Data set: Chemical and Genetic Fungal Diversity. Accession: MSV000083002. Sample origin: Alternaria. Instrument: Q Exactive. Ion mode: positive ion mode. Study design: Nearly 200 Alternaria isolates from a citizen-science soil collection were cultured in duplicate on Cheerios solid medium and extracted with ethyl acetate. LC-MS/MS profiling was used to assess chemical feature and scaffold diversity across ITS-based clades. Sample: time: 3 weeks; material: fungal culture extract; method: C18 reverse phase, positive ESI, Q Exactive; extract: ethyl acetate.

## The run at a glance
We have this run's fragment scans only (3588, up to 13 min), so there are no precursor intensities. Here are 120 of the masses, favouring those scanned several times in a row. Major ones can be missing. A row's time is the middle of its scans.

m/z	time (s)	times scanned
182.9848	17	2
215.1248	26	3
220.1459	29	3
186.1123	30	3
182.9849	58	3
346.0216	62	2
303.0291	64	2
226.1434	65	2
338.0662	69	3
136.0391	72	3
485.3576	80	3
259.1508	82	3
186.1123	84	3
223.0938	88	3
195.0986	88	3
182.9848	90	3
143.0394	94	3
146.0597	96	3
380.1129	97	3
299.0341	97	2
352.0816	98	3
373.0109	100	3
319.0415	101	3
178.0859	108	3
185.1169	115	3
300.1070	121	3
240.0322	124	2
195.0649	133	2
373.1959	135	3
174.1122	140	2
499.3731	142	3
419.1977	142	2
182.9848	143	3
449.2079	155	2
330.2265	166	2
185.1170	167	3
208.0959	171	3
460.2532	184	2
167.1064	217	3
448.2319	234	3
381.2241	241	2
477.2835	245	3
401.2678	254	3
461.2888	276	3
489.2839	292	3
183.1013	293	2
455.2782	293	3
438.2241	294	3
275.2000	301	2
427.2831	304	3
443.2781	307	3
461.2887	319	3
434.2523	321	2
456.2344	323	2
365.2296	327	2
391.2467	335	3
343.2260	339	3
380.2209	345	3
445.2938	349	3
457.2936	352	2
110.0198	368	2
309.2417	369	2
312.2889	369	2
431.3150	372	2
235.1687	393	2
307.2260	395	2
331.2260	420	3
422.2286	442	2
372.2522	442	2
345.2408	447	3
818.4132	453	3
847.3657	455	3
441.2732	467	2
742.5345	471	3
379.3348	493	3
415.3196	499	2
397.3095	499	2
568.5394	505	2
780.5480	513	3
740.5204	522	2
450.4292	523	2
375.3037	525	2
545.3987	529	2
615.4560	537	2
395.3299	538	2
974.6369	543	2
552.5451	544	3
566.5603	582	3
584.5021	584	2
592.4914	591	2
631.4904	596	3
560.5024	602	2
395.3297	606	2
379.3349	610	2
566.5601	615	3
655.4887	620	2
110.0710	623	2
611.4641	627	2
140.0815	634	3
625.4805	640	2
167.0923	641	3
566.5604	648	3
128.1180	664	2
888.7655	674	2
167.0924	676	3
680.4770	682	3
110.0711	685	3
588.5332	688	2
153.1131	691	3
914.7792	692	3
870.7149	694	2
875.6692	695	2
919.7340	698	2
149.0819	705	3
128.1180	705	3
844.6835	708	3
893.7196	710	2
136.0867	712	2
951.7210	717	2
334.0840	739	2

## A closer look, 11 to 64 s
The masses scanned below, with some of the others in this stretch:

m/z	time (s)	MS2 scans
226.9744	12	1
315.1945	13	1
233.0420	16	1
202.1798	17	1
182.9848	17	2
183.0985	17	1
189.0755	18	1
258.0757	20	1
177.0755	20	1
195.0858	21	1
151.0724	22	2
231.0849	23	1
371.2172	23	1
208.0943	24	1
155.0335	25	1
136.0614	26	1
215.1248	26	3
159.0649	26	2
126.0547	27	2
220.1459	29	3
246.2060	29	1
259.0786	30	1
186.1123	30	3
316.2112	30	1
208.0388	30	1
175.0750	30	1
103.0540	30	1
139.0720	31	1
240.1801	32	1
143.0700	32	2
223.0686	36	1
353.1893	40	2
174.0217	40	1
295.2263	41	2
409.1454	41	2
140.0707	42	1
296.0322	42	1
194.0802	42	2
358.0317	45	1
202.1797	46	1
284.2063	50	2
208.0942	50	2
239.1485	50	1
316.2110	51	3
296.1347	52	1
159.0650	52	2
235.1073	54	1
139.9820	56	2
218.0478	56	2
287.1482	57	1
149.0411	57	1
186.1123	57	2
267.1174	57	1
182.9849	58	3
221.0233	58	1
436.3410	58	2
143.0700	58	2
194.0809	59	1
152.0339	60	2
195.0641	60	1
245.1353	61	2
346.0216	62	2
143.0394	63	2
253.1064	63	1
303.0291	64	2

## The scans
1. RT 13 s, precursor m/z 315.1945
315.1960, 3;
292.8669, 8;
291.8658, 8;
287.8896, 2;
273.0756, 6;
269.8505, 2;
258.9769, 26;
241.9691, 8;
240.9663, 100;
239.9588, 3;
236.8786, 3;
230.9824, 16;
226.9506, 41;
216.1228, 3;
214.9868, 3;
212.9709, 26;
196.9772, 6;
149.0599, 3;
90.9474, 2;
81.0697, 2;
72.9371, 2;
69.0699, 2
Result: Best ion formula, uncertain: C20H27O3+. Some main peaks are unassigned, so the spectrum may be mixed.

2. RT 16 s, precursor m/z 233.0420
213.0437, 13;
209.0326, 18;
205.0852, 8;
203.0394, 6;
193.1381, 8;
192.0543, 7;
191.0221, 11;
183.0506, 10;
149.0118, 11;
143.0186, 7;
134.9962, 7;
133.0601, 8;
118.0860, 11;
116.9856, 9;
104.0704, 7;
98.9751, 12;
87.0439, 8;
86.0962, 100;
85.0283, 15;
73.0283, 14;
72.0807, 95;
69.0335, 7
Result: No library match. No confident formula. Small ions: 104.0704 C4H10NO2+, 87.0439 C4H7O2+, 85.0283 C4H5O2+, 73.0283 C3H5O2+, 72.0807 C4H10N+, 69.0335 C4H5O+.

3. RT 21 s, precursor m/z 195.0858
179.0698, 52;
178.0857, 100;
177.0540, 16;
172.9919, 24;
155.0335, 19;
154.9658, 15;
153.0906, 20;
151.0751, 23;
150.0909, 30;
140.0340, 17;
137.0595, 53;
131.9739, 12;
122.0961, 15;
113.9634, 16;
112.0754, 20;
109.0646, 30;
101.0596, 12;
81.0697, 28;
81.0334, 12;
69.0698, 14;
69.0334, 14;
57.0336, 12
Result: C7H15O6+; most likely C7H14O6 as [M+H]+. No structure assigned. Some main peaks are unassigned, so the spectrum may be mixed.

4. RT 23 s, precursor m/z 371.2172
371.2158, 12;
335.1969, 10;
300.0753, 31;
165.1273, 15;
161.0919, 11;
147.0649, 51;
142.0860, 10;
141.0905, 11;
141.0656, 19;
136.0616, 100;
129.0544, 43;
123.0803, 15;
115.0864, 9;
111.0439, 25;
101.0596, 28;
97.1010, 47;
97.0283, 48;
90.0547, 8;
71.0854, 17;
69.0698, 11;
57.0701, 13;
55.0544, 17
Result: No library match. No confident formula. Mass differences fit 2 H2O to 335.1969. Small ions: 165.1273 C11H17O+, 161.0919 C6H13N2O3+, 147.0649 C6H11O4+, 142.0860 C7H12NO2+, 141.0905 C8H13O2+, 141.0656 C6H9N2O2+, 136.0616 C5H6N5+, 129.0544 C6H9O3+, 123.0803 C8H11O+, 115.0864 C5H11N2O+, 111.0439 C6H7O2+, 101.0596 C5H9O2+, 97.1010 C7H13+, 97.0283 C5H5O2+, 90.0547 C3H8NO2+, 71.0854 C5H11+, 69.0698 C5H9+, 57.0701 C4H9+, 55.0544 C4H7+.

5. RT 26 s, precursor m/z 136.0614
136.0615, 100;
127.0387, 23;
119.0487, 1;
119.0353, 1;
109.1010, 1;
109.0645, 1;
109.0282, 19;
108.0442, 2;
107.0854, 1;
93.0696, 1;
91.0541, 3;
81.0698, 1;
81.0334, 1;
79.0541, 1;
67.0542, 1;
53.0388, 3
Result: Best ion formula, uncertain: C5H6N5+.

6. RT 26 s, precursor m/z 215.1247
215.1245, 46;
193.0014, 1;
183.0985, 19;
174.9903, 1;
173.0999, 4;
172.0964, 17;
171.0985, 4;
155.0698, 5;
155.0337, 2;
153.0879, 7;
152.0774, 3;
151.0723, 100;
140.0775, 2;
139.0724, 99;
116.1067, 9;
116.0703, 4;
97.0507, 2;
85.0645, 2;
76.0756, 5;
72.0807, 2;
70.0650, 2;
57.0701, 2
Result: Tentatively 2-N,4-N-bis(methoxymethyl)-1,3,5-triazine-2,4,6-triamine, COCNc1nc(N)nc(NCOC)n1 (C7H14N6O2, [M+H]+). (p = 0.67). Likely class: Triazines.
Peaks: 215.1245 precursor | 183.0985 C6H11N6O+ (loss of CH4O) | 76.0756 C3H10NO+ (loss of C4H5N5O)
Candidates for C7H14N6O2 [M+H]+, with the chance of each: 2-N,4-N-bis(methoxymethyl)-1,3,5-triazine-2,4,6-triamine, COCNc1nc(N)nc(NCOC)n1 (0.67) | 2-N,2-N-bis(methoxymethyl)-1,3,5-triazine-2,4,6-triamine, COCN(COC)c1nc(N)nc(N)n1 (0.10) | none of these (0.23)

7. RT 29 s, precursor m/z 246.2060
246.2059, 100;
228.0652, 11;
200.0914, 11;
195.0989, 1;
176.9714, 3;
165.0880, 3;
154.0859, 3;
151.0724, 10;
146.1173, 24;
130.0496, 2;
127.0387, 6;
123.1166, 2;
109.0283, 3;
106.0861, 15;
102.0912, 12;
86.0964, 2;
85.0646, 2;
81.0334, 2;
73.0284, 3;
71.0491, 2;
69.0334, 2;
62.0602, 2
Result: Best ion formula, uncertain: C13H28NO3+. (p = 0.82).
Peaks: 246.2059 precursor | 146.1173 C7H16NO2+ (loss of C6H12O) | 123.1166 C9H15+ | 106.0861 C4H12NO2+ (loss of C9H16O) | 102.0912 C5H12NO+ (loss of C8H16O2) | 86.0964 C5H12N+ (loss of C8H16O3) | 85.0646 C5H9O+ (loss of C8H19NO2) | 81.0334 C5H5O+ | 73.0284 C3H5O2+ (loss of C10H23NO) | 71.0491 C4H7O+ (loss of C9H21NO2) | 69.0334 C4H5O+ | 62.0602 C2H8NO+ (loss of C11H20O2)

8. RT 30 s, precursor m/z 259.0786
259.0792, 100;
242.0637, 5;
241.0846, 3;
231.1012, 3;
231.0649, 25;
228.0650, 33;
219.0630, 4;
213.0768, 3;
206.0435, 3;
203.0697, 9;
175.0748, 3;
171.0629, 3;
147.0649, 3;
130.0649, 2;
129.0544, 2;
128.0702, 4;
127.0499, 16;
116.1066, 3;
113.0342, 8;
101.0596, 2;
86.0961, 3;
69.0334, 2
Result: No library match. No confident formula. Small ions: 147.0649 C6H11O4+, 129.0544 C6H9O3+, 128.0702 C6H10NO2+, 127.0499 C5H7N2O2+, 113.0342 C4H5N2O2+, 101.0596 C5H9O2+, 69.0334 C4H5O+.

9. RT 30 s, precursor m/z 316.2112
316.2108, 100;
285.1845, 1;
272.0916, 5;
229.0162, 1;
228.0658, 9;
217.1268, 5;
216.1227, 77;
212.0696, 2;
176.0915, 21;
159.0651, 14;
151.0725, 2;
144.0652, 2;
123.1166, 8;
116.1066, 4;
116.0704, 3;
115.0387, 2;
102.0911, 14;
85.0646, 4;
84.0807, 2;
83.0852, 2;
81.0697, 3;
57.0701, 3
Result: Tentatively COC(=O)CCC(=O)OCCN1C(C)(C)CC(O)CC1(C)C (C16H29NO5, [M+H]+). (p = 0.63).
Peaks: 316.2108 precursor | 216.1227 C10H18NO4+ (loss of C6H12O) | 176.0915 C7H14NO4+ (loss of C9H16O) | 159.0651 C7H11O4+ (loss of C9H19NO) | 123.1166 C9H15+ (loss of C7H15NO5) | 116.1066 C6H14NO+ | 116.0704 C5H10NO2+ | 102.0911 C5H12NO+ | 85.0646 C5H9O+
Candidates for C16H29NO5 [M+H]+, with the chance of each: COC(=O)CCC(=O)OCCN1C(C)(C)CC(O)CC1(C)C (0.63) | C=C(CC(=O)OC)OOCCN1C(C)(C)CC(O)CC1(C)C (0.06) | COC(=O)CCC(=O)OCCN1C(C)(C)CCC(O)C1(C)C (0.03) | none of these (0.28)

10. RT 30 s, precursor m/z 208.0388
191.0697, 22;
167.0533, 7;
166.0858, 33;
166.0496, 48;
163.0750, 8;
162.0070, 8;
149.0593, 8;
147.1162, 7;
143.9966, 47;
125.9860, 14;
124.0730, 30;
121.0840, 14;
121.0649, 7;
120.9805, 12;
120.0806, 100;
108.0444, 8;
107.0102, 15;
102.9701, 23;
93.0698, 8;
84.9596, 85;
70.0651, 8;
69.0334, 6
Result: Reads as inorganic or metal-containing ion. This scan alone may not settle the call. (p = 0.78)

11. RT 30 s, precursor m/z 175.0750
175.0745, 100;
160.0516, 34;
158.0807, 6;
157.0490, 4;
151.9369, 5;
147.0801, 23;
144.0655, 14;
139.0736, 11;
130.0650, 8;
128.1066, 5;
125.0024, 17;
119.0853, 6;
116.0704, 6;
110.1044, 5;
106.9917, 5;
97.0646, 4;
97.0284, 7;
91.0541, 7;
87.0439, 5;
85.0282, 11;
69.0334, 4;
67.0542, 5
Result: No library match. No confident formula. Mass differences fit CO to 147.0801, C6H6 to 97.0284. Small ions: 130.0650 C9H8N+, 128.1066 C7H14NO+, 119.0853 C9H11+, 97.0646 C6H9O+, 97.0284 C5H5O2+, 91.0541 C7H7+, 69.0334 C4H5O+, 67.0542 C5H7+.

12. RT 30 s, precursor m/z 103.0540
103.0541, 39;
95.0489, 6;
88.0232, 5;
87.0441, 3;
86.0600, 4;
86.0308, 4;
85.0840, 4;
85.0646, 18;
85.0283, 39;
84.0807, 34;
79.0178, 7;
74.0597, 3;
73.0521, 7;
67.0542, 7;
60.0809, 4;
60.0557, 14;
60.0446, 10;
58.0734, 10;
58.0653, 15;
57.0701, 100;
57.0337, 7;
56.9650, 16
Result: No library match. No confident formula.

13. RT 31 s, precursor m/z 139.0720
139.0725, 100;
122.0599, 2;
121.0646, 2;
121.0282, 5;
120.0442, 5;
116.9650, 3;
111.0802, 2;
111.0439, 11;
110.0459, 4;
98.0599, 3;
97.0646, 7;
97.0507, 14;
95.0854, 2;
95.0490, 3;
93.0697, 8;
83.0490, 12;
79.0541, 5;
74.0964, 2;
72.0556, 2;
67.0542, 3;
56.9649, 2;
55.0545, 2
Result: Ion formula C4H7N6+; adduct and structure open. This scan alone may not settle the call.

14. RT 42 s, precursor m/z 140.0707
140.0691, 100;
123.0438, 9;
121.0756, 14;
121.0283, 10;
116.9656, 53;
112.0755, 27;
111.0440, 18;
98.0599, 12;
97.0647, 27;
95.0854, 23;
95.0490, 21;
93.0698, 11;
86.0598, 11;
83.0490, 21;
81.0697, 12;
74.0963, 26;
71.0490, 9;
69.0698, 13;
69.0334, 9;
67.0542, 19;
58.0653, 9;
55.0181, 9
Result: Ion formula C7H10NO2+; adduct and structure open. (p = 0.94).
Peaks: 140.0691 precursor | 123.0438 C7H7O2+ (loss of NH3) | 112.0755 C6H10NO+ (loss of CO) | 111.0440 C6H7O2+ (loss of CH3N) | 98.0599 C5H8NO+ (loss of C2H2O) | 97.0647 C6H9O+ (loss of HNCO) | 95.0490 C6H7O+ (loss of CH3NO) | 86.0598 C4H8NO+ (loss of C3H2O) | 83.0490 C5H7O+ (loss of C2H3NO) | 81.0697 C6H9+ (loss of CHNO2) | 71.0490 C4H7O+ (loss of C3H3NO) | 69.0698 C5H9+ (loss of C2HNO2) | 69.0334 C4H5O+ (loss of C3H5NO) | 67.0542 C5H7+ (loss of C2H3NO2) | 58.0653 C3H8N+ (loss of C4H2O2) | 55.0181 C3H3O+ (loss of C4H7NO)

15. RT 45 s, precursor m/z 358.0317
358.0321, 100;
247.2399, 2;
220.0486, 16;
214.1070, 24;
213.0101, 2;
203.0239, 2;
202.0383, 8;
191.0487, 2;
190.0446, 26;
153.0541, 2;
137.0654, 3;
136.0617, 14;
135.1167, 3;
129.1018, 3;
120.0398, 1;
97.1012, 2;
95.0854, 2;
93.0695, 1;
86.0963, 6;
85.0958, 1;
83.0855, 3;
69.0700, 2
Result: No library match. No confident formula. Small ions: 153.0541 C8H9O3+, 136.0617 C5H6N5+, 135.1167 C10H15+, 129.1018 C6H13N2O+, 97.1012 C7H13+, 95.0854 C7H11+, 86.0963 C5H12N+, 83.0855 C6H11+, 69.0700 C5H9+.

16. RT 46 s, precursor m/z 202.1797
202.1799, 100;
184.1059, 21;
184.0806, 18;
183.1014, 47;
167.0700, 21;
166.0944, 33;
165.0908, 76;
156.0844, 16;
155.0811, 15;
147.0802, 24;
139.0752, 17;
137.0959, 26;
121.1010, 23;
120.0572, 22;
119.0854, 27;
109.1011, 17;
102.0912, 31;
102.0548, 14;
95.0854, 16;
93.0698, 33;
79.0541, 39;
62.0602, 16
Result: Best ion formula, uncertain: C11H24NO2+.

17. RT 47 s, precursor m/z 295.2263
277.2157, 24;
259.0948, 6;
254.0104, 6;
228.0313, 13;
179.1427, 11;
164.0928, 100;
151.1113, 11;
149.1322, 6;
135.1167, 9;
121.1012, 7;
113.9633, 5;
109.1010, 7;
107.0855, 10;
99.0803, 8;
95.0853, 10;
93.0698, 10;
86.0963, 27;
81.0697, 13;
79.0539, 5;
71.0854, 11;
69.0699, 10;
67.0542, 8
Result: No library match. No confident formula. Mass differences fit H2O to 277.2157. Small ions: 151.1113 C10H15O+, 149.1322 C11H17+, 135.1167 C10H15+, 109.1010 C8H13+, 107.0855 C8H11+, 99.0803 C6H11O+, 95.0853 C7H11+, 93.0698 C7H9+, 86.0963 C5H12N+, 81.0697 C6H9+, 79.0539 C6H7+, 71.0854 C5H11+, 69.0699 C5H9+, 67.0542 C5H7+.

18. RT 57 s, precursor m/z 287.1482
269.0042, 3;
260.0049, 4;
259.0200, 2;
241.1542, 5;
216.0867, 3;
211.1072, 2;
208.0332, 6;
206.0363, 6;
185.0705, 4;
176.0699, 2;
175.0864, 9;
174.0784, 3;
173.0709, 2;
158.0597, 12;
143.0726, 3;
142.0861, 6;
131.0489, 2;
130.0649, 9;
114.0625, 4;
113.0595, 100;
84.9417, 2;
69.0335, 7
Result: Tentatively C=C(C)C(=O)OCCOCCOCCOC(=O)C(=C)C (C14H22O6, [M+H]+). (p = 0.70).
Peaks: 113.0595 C6H9O2+ (loss of C8H14O4) | 69.0335 C4H5O+
Candidates for C14H22O6 [M+H]+, with the chance of each: C=C(C)C(=O)OCCOCCOCCOC(=O)C(=C)C (0.70) | none of these (0.30)

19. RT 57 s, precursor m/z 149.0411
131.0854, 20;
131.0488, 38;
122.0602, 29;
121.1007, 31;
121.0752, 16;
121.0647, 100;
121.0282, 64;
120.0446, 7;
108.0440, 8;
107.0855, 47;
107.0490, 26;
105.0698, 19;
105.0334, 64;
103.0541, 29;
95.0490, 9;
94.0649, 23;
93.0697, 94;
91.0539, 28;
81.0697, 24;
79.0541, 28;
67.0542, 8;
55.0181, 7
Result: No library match. No confident formula. Small ions: 103.0541 C8H7+, 91.0539 C7H7+.

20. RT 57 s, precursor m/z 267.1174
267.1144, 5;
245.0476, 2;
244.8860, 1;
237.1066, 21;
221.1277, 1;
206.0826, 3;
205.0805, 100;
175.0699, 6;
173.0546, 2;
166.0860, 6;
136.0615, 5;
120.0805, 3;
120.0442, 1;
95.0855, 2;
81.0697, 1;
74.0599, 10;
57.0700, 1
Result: C8H16N6NaO3+; most likely C8H16N6O3 as [M+Na]+. No structure assigned. (p = 0.78).
Peaks: 267.1144 precursor | 237.1066 C7H14N6NaO2+ (loss of CH2O) | 205.0805 C6H10N6NaO+ (loss of C2H6O2) | 136.0615 C5H6N5+ | 74.0599 C3H8NO+ (loss of C5H8N5NaO2)
Candidates for C8H16N6O3 [M+Na]+, with the chance of each: COCN(COC)c1nc(N)nc(NCO)n1 (0.47) | COCNc1nc(NCO)nc(NCOC)n1 (0.10) | COCNc1nc(N)nc(N(CO)COC)n1 (0.05) | none of these (0.38)

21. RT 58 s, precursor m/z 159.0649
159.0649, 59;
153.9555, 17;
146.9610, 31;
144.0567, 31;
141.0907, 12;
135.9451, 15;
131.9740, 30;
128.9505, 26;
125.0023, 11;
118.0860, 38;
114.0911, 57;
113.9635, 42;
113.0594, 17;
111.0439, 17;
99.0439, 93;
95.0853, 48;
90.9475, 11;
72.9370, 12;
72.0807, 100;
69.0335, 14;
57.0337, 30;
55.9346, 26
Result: C7H11O4+; most likely C7H10O4 as [M+H]+. No structure assigned. Some main peaks are unassigned, so the spectrum may be mixed.

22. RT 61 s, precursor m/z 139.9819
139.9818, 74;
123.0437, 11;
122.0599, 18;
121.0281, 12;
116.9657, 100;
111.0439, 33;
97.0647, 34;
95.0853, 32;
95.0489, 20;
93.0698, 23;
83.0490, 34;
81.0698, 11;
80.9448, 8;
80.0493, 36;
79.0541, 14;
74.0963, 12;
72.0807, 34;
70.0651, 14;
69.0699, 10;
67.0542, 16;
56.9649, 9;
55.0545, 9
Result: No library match. No confident formula.

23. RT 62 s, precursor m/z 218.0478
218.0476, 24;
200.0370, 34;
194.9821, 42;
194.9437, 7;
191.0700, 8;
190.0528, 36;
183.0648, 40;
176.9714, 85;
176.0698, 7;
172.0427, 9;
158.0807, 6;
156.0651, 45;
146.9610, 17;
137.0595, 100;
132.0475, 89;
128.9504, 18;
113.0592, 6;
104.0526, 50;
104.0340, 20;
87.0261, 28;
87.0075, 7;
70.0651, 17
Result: Best ion formula, uncertain: C8H12NO4S+. This scan alone may not settle the call. (p = 0.76).
Peaks: 218.0476 precursor | 200.0370 C8H10NO3S+ (loss of H2O) | 190.0528 C7H12NO3S+ (loss of CO) | 172.0427 C7H10NO2S+ (loss of CH2O2) | 158.0807 C7H12NO3+ (loss of COS) | 156.0651 C7H10NO3+ (loss of CH2OS) | 146.9610 C3HNO4S+• | 137.0595 C8H9O2+ (loss of H3NO2S) | 132.0475 C5H10NOS+ (loss of C3H2O3) | 113.0592 C6H9O2+ (loss of C2H3NO2S) | 104.0526 C4H10NS+ (loss of C4H2O4) | 104.0340 C3H6NO3+ (loss of C5H6OS) | 87.0261 C4H7S+ (loss of C4H5NO4) | 87.0075 C3H3O3+ (loss of C5H9NOS) | 70.0651 C4H8N+ (loss of C4H4O4S)

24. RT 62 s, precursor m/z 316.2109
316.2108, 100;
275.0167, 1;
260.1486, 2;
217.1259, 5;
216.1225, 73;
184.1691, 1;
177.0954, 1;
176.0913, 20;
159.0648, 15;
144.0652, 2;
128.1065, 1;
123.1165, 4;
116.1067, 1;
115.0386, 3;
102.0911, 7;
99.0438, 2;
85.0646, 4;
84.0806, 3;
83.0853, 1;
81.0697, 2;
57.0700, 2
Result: Tentatively COC(=O)CCC(=O)OCCN1C(C)(C)CC(O)CC1(C)C (C16H29NO5, [M+H]+). (p = 0.66).
Peaks: 316.2108 precursor | 216.1225 C10H18NO4+ (loss of C6H12O) | 176.0913 C7H14NO4+ (loss of C9H16O) | 159.0648 C7H11O4+ (loss of C9H19NO) | 123.1165 C9H15+ (loss of C7H15NO5) | 115.0386 C5H7O3+ | 102.0911 C5H12NO+ | 85.0646 C5H9O+
Candidates for C16H29NO5 [M+H]+, with the chance of each: COC(=O)CCC(=O)OCCN1C(C)(C)CC(O)CC1(C)C (0.66) | C=C(CC(=O)OC)OOCCN1C(C)(C)CC(O)CC1(C)C (0.06) | COC(=O)CCC(=O)OCCN1C(C)(C)CCC(O)C1(C)C (0.03) | none of these (0.25)

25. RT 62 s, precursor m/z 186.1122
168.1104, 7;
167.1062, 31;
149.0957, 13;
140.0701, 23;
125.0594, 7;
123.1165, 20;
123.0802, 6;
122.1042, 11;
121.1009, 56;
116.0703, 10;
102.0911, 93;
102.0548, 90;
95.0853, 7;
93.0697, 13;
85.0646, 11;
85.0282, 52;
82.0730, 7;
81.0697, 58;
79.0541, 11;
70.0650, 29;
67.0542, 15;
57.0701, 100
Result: C9H16NO3+; most likely C9H15NO3 as [M+H]+. No structure assigned. (p = 0.82).
Peaks: 140.0701 C7H10NO2+ (loss of C2H6O) | 125.0594 C7H9O2+ (loss of C2H7NO) | 123.0802 C8H11O+ (loss of CH5NO2) | 116.0703 C5H10NO2+ (loss of C4H6O) | 102.0911 C5H12NO+ (loss of C4H4O2) | 102.0548 C4H8NO2+ (loss of C5H8O) | 95.0853 C7H11+ (loss of C2H5NO3) | 93.0697 C7H9+ (loss of C2H7NO3) | 85.0646 C5H9O+ (loss of C4H7NO2) | 85.0282 C4H5O2+ (loss of C5H11NO) | 81.0697 C6H9+ (loss of C3H7NO3) | 79.0541 C6H7+ (loss of C3H9NO3) | 70.0650 C4H8N+ (loss of C5H8O3) | 67.0542 C5H7+ (loss of C4H9NO3) | 57.0701 C4H9+ (loss of C5H7NO3)
Candidates for C9H15NO3 [M+H]+, with the chance of each: CC(=O)CC(=O)NC(=O)CC(C)C (in silico) (0.07) | 2-methyl-N-(3-oxobutanoyl)butanamide, CCC(C)C(=O)NC(=O)CC(C)=O (0.06) | N-(3-oxobutanoyl)pentanamide, CCCCC(=O)NC(=O)CC(C)=O (0.04) | none of these (0.83)

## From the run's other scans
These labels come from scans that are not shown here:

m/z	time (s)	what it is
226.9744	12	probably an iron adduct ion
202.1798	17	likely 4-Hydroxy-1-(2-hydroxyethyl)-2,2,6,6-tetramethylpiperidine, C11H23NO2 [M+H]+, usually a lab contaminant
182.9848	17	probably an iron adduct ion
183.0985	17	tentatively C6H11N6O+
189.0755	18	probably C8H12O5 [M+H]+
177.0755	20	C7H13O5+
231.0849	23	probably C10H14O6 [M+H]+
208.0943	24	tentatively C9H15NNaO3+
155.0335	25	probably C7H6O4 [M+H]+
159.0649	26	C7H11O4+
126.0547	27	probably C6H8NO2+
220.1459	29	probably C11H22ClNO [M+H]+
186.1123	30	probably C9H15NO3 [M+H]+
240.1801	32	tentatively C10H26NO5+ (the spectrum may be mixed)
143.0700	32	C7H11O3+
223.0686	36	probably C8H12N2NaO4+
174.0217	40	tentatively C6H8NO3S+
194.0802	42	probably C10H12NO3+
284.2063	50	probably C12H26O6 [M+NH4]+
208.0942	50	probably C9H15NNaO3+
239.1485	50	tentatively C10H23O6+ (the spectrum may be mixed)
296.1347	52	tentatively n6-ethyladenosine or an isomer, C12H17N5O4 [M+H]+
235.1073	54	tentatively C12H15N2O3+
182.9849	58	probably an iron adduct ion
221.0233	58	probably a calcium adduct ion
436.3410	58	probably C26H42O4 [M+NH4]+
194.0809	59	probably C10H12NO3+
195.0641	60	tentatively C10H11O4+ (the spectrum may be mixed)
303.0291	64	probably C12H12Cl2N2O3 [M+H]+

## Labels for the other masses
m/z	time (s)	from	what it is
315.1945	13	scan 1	tentatively C20H27O3+ (the spectrum may be mixed)
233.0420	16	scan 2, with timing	probably [M+K]+ of the molecule that gives 195.0858 (C7H14O6)
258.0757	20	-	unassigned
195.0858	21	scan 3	probably C7H14O6 [M+H]+ (the spectrum may be mixed)
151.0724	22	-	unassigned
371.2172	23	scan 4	unassigned
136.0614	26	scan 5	tentatively C5H6N5+
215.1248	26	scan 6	tentatively 2-N,4-N-bis(methoxymethyl)-1,3,5-triazine-2,4,6-triamine, C7H14N6O2 [M+H]+, usually a lab contaminant
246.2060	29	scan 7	tentatively C13H28NO3+
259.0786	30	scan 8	unassigned
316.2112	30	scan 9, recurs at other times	tentatively COC(=O)CCC(=O)OCCN1C(C)(C)CC(O)CC1(C)C, C16H29NO5 [M+H]+, usually a lab contaminant (perhaps background, or a peak's tail)
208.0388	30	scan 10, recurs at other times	probably an inorganic or metal-containing ion (perhaps background, or a peak's tail)
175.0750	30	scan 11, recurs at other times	unassigned (perhaps background, or a peak's tail)
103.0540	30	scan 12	unassigned
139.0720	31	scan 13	probably C4H7N6+
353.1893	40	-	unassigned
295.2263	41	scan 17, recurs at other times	unassigned (perhaps background, or a peak's tail)
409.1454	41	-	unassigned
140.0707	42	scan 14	C7H10NO2+
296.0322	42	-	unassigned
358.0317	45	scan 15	unassigned
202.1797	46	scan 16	tentatively C11H24NO2+
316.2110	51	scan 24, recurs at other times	tentatively COC(=O)CCC(=O)OCCN1C(C)(C)CC(O)CC1(C)C, C16H29NO5 [M+H]+, usually a lab contaminant (perhaps background, or a peak's tail)
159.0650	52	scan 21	probably C7H10O4 [M+H]+ (the spectrum may be mixed)
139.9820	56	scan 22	unassigned
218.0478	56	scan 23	tentatively C8H12NO4S+
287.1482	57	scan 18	tentatively C=C(C)C(=O)OCCOCCOCCOC(=O)C(=C)C, C14H22O6 [M+H]+, usually a lab contaminant
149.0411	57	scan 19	unassigned
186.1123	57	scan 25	probably C9H15NO3 [M+H]+
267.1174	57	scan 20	probably C8H16N6O3 [M+Na]+
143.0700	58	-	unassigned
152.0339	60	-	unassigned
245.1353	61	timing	probably [M+H]+ of the molecule that gives 267.1174 (C8H16N6O3)
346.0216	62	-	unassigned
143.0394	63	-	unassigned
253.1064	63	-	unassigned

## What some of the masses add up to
- At 21 s, 2 masses probably come from one molecule, C7H14O6: 195.0858 [M+H]+ and 233.0420 [M+K]+.
- At 57 s, 2 masses probably come from one molecule, C8H16N6O3: 267.1174 [M+Na]+ and 245.1353 [M+H]+.